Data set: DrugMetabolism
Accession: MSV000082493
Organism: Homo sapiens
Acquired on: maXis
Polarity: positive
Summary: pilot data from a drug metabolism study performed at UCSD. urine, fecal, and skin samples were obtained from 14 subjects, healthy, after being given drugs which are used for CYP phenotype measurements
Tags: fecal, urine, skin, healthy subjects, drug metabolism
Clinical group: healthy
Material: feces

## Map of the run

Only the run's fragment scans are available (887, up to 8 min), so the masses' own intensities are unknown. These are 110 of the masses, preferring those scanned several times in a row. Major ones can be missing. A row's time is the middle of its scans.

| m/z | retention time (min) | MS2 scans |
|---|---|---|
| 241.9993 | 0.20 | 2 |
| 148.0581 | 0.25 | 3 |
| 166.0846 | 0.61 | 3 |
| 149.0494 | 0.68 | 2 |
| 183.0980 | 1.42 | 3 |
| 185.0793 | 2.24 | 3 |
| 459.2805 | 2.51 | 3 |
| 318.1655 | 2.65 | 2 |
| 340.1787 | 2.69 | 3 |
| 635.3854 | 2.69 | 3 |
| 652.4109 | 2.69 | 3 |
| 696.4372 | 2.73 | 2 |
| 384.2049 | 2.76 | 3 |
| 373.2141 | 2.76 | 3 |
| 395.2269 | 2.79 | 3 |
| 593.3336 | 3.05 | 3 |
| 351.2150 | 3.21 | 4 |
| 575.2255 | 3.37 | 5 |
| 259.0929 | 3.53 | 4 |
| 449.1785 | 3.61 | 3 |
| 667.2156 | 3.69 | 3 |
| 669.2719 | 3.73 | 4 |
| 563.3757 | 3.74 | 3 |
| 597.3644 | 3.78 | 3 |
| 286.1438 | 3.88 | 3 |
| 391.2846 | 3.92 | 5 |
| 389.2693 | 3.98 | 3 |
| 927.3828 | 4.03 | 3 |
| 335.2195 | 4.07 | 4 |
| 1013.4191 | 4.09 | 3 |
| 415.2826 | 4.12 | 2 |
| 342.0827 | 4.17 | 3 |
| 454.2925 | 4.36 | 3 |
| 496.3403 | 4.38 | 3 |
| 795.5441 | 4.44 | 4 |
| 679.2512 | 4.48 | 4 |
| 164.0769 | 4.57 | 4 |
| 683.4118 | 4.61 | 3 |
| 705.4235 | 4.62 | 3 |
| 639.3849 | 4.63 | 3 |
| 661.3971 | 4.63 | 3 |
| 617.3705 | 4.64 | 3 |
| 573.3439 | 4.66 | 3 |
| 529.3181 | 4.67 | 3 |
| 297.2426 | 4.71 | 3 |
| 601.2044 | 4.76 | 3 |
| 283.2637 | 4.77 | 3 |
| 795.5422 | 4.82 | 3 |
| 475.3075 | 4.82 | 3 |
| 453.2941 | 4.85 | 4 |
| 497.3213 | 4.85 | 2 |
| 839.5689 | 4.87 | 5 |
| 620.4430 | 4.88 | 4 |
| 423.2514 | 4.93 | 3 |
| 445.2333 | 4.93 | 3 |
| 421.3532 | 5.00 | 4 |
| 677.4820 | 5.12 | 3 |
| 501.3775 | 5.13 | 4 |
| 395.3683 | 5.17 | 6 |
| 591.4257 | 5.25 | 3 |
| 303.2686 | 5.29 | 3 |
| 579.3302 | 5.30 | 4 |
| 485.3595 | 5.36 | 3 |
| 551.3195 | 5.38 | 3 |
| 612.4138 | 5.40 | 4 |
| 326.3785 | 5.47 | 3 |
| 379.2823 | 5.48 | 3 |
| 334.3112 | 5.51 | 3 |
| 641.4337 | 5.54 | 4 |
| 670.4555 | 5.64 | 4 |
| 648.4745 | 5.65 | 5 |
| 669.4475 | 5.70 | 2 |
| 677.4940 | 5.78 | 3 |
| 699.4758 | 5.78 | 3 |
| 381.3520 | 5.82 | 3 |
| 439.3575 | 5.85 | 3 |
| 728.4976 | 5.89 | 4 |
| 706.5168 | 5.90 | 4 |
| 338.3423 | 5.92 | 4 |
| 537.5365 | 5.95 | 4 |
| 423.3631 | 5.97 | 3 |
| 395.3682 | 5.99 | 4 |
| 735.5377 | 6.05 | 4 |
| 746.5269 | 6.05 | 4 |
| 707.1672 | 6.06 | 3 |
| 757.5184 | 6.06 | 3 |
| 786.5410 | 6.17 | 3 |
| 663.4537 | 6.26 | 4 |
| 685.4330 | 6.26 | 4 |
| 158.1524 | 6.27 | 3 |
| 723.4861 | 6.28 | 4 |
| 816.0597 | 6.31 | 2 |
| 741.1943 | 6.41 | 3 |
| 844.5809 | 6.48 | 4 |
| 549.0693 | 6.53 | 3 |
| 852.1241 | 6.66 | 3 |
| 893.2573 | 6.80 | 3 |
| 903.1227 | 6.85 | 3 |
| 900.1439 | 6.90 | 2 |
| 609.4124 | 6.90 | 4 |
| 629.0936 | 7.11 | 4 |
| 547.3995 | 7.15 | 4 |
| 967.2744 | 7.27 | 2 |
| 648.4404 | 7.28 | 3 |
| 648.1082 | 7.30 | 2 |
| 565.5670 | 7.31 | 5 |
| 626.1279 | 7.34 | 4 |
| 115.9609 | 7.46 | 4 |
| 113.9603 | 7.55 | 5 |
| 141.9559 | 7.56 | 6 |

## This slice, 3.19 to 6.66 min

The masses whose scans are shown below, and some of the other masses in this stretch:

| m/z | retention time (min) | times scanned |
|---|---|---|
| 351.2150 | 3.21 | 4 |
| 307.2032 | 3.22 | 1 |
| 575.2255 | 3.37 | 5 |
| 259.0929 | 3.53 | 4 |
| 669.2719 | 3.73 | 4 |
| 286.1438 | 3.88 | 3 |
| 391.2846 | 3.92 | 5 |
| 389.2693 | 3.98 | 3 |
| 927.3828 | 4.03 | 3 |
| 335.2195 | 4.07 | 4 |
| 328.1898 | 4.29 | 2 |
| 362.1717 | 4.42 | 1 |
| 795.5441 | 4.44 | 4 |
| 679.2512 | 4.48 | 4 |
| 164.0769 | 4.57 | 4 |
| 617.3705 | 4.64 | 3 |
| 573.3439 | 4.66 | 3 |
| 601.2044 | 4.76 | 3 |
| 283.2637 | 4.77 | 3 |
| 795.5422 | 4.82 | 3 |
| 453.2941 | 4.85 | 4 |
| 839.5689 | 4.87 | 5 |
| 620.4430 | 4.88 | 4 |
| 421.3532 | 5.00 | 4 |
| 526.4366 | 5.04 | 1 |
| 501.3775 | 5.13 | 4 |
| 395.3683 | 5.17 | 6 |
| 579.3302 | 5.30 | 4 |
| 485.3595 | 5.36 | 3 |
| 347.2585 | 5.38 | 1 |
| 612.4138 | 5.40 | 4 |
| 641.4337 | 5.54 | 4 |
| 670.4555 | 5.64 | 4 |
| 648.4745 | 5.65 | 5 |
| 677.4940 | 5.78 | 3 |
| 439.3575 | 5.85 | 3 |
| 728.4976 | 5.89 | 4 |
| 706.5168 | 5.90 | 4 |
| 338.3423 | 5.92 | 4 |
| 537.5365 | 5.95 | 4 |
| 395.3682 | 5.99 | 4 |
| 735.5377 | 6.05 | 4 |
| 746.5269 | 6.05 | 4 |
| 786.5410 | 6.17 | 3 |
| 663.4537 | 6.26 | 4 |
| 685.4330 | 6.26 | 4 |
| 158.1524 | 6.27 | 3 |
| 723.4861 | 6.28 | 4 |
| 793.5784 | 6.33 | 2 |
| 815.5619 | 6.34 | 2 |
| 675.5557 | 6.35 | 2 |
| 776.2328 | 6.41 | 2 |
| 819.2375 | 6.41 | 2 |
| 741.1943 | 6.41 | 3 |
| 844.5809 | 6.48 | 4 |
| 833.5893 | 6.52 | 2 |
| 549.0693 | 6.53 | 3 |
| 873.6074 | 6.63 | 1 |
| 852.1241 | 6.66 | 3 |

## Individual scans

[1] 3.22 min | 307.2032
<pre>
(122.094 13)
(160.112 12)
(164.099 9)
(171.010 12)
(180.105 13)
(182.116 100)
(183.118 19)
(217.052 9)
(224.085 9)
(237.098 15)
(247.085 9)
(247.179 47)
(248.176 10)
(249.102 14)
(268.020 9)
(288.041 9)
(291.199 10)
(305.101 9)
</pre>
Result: Ion formula probably C17H27N2O3+. This scan alone may not settle the call.
Fragment ions: 160.112 C11H14N+; 182.116 C10H16NO2+; 247.179 C15H23N2O+ (C2H4O2 lost)

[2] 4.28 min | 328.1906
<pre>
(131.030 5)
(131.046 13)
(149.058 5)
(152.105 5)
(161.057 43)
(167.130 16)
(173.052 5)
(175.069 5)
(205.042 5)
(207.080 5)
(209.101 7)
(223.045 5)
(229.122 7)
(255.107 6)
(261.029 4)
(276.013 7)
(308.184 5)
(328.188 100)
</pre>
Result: Ion formula probably C20H26NO3+.

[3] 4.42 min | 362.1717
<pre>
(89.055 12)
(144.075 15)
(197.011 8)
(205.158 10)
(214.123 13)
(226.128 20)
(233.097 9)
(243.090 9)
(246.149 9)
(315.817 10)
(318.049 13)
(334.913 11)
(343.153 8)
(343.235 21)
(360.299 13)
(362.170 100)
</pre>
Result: Ion formula probably C21H25NNaO3+. Another ion of the same compound would help confirm this.

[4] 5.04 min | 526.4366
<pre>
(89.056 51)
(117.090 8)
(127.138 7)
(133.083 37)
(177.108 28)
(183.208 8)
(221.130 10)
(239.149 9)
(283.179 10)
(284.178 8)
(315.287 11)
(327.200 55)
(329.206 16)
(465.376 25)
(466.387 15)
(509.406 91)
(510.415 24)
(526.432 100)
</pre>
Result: Ion formula probably C27H60NO8+. This scan alone may not settle the call.

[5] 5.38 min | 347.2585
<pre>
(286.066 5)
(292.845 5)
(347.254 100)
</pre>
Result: Ion formula probably C20H36NaO3+. Another ion of the same compound would help confirm this.

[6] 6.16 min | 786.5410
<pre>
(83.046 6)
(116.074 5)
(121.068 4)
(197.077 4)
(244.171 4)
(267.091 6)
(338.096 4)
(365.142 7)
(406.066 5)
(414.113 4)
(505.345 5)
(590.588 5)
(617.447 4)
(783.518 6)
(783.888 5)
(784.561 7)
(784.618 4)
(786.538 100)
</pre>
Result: Ion formula probably C46H77NO7P+. Another ion of the same compound would help confirm this.

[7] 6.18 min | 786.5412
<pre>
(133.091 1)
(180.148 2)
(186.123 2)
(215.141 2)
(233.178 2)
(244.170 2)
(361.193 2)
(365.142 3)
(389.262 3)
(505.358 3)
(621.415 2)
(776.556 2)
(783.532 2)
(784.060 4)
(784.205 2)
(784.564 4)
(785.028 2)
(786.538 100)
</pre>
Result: Ion formula probably C46H77NO7P+. Another ion of the same compound would help confirm this.

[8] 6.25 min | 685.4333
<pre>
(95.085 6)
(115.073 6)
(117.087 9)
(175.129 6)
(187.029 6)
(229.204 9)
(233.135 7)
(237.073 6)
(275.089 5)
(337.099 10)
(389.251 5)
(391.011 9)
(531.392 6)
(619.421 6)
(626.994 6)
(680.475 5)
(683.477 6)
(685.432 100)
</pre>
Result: The ion is C42H63NaO4P+. Another ion of the same compound would help confirm this.

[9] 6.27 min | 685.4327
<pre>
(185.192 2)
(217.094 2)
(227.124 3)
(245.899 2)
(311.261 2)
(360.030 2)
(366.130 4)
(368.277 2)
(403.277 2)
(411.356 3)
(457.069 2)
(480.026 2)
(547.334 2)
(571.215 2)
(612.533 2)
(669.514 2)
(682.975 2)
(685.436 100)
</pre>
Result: The ion is C42H63NaO4P+. Another ion of the same compound would help confirm this.

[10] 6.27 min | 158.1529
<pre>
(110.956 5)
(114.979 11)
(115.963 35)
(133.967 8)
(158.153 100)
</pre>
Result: Ion formula probably C9H20NO+. This scan alone may not settle the call.

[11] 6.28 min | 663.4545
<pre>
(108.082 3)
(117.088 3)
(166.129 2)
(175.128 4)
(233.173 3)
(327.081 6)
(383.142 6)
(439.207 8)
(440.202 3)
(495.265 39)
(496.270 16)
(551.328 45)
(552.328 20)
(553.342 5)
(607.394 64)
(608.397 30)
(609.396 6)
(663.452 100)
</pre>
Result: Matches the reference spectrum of Tris(2,4-di-tert-butylphenyl)phosphate. Formula C42H63O4P, ion [M+H]+, structure CC(C)(C)c1cc(C(C)(C)C)ccc1OP(=O)(Oc1ccc(C(C)(C)C)cc1C(C)(C)C)Oc1ccc(C(C)(C)C)cc1C(C)(C)C. Compound class: Organic acids and derivatives > Organic phosphoric acids and derivatives.
Fragment ions: 383.142 C22H24O4P+; 495.265 C30H40O4P+; 551.328 C34H48O4P+; 607.394 C38H56O4P+ (C4H8 lost); 663.452 precursor

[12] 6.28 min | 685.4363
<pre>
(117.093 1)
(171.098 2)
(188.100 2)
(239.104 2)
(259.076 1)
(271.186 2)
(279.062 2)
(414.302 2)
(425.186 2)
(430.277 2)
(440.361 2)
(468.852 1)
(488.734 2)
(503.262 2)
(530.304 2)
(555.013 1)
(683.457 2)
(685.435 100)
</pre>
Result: Elutes with scan 11, and the two masses fit one molecule, C42H63O4P, as [M+H]+ there and [M+Na]+ here. So this ion is probably C42H63NaO4P+.

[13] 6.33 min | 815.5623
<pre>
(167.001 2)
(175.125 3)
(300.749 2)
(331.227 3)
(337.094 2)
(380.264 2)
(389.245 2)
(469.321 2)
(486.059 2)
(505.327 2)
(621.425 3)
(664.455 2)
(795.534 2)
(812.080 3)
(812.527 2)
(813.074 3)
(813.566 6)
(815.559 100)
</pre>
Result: Ion formula probably C46H81NaO8P+. Another ion of the same compound would help confirm this.

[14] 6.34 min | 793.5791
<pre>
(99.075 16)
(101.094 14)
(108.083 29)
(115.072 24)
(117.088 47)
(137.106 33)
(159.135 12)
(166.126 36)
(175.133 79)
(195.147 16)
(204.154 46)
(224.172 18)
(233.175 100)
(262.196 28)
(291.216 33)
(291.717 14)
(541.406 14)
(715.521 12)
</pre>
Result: No annotation.

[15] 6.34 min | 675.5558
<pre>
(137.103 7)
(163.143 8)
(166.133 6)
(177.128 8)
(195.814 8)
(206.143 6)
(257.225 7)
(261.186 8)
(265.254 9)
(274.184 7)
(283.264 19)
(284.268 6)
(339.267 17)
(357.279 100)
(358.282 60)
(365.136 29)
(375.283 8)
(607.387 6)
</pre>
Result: Ion formula probably C42H75O6+.
Fragment ions: 177.128 C12H17O+; 257.225 C19H29+; 261.186 C17H25O2+; 265.254 C18H33O+; 283.264 C18H35O2+; 339.267 C24H35O+; 357.279 C24H37O2+

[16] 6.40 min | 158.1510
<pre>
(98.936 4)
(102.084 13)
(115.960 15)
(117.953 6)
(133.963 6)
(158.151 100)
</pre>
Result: Likely inorganic or metal-containing ion. This scan alone may not settle the call.

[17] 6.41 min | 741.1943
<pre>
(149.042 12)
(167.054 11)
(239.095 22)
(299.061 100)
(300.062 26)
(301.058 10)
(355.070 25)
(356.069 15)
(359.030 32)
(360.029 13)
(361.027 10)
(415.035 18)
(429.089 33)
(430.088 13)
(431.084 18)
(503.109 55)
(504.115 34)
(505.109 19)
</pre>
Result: Likely siloxane background ion.

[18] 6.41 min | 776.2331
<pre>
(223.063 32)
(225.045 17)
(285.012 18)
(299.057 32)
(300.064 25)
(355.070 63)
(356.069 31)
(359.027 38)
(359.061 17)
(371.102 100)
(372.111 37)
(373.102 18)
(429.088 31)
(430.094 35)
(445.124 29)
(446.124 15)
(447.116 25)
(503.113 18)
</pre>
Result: Likely siloxane background ion. This scan alone may not settle the call.

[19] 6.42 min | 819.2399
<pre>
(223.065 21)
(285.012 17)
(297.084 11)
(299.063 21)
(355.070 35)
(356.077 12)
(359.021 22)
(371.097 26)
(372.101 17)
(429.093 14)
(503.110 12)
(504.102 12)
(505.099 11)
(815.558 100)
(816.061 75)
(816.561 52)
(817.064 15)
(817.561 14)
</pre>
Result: Likely siloxane background ion. This scan alone may not settle the call.

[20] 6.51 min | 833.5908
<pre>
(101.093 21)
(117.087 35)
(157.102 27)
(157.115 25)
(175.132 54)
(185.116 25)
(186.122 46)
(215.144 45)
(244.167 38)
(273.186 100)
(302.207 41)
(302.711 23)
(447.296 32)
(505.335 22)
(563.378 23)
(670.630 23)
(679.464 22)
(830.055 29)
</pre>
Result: A weak lead: PC 40:7, C48H82NO8P, [M+H]+. The selected precursor is its M+1 isotope peak.

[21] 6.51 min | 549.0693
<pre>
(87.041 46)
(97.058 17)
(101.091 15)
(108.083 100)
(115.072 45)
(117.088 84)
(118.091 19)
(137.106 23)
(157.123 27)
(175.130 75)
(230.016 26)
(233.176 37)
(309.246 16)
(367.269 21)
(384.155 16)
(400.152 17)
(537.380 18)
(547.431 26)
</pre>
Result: Fragments with one fitting formula: 157.123 C9H17O2+.

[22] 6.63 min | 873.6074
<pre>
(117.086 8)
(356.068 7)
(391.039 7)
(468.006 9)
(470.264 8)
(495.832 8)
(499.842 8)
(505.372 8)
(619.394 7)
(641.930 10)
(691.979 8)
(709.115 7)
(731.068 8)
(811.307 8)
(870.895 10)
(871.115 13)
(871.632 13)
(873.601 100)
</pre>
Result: Ion formula probably C50H86N2O8P+. Another ion of the same compound would help confirm this.

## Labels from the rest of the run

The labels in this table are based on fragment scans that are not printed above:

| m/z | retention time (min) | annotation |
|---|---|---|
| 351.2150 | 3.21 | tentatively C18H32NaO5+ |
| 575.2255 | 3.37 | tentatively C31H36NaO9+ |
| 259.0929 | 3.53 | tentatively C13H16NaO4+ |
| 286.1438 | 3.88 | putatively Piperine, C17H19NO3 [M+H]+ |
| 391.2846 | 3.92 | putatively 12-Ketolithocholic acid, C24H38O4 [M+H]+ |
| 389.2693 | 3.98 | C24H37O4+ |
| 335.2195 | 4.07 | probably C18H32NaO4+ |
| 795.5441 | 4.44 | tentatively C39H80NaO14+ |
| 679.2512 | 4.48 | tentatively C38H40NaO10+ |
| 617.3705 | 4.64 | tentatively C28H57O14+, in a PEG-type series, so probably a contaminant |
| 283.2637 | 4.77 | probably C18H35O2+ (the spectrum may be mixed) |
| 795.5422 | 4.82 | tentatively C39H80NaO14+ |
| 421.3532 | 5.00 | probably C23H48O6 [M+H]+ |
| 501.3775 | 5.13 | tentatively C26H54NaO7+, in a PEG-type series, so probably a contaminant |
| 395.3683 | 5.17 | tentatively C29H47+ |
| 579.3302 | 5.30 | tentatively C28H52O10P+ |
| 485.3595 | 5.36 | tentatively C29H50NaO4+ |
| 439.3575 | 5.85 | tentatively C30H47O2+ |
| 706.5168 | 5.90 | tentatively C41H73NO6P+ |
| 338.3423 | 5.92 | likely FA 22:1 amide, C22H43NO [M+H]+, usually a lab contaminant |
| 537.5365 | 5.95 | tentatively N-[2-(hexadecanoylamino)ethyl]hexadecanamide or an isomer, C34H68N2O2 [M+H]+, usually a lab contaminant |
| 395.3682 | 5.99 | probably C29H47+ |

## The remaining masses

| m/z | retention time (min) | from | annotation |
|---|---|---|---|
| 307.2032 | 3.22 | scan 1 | tentatively C17H27N2O3+ |
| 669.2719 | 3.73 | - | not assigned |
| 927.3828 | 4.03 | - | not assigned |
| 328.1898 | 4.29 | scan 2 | tentatively C20H26NO3+ |
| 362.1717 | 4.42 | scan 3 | tentatively C21H25NNaO3+ |
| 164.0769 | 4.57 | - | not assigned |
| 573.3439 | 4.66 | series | likely an ethoxylated polymer, in a series with steps of C2H4O |
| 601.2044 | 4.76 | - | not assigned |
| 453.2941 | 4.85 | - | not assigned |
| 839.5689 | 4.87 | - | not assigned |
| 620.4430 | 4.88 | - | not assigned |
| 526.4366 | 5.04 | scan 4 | tentatively C27H60NO8+ |
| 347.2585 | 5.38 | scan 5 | tentatively C20H36NaO3+ |
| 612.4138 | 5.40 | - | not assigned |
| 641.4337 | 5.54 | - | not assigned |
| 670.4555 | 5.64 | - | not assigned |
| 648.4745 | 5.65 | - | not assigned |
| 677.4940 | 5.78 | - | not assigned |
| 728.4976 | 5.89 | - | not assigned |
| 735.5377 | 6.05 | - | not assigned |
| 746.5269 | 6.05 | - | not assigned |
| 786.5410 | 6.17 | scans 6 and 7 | tentatively C46H77NO7P+ |
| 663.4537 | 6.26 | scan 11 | putatively Tris(2,4-di-tert-butylphenyl)phosphate, C42H63O4P [M+H]+, usually a lab contaminant |
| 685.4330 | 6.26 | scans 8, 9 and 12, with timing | probably [M+Na]+ of the molecule that gives 663.4537 (putatively Tris(2,4-di-tert-butylphenyl)phosphate), usually a lab contaminant |
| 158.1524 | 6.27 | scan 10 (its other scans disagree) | tentatively C9H20NO+ |
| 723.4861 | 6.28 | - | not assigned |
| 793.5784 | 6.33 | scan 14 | not assigned |
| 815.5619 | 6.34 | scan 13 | tentatively C46H81NaO8P+ |
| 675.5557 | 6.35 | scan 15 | tentatively C42H75O6+ |
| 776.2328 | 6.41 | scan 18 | probably a siloxane background ion |
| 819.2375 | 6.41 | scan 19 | probably a siloxane background ion |
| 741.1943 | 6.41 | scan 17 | probably a siloxane background ion |
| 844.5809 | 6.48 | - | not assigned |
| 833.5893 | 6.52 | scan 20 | perhaps an isotope peak of C48H83NO8P+ |
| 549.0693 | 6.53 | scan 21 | not assigned |
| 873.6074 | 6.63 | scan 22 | tentatively C50H86N2O8P+ |
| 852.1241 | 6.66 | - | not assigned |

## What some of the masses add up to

- At 6.26 min, 2 masses probably come from one molecule, putatively Tris(2,4-di-tert-butylphenyl)phosphate (C42H63O4P), usually a lab contaminant: 663.4537 [M+H]+ and 685.4330 [M+Na]+.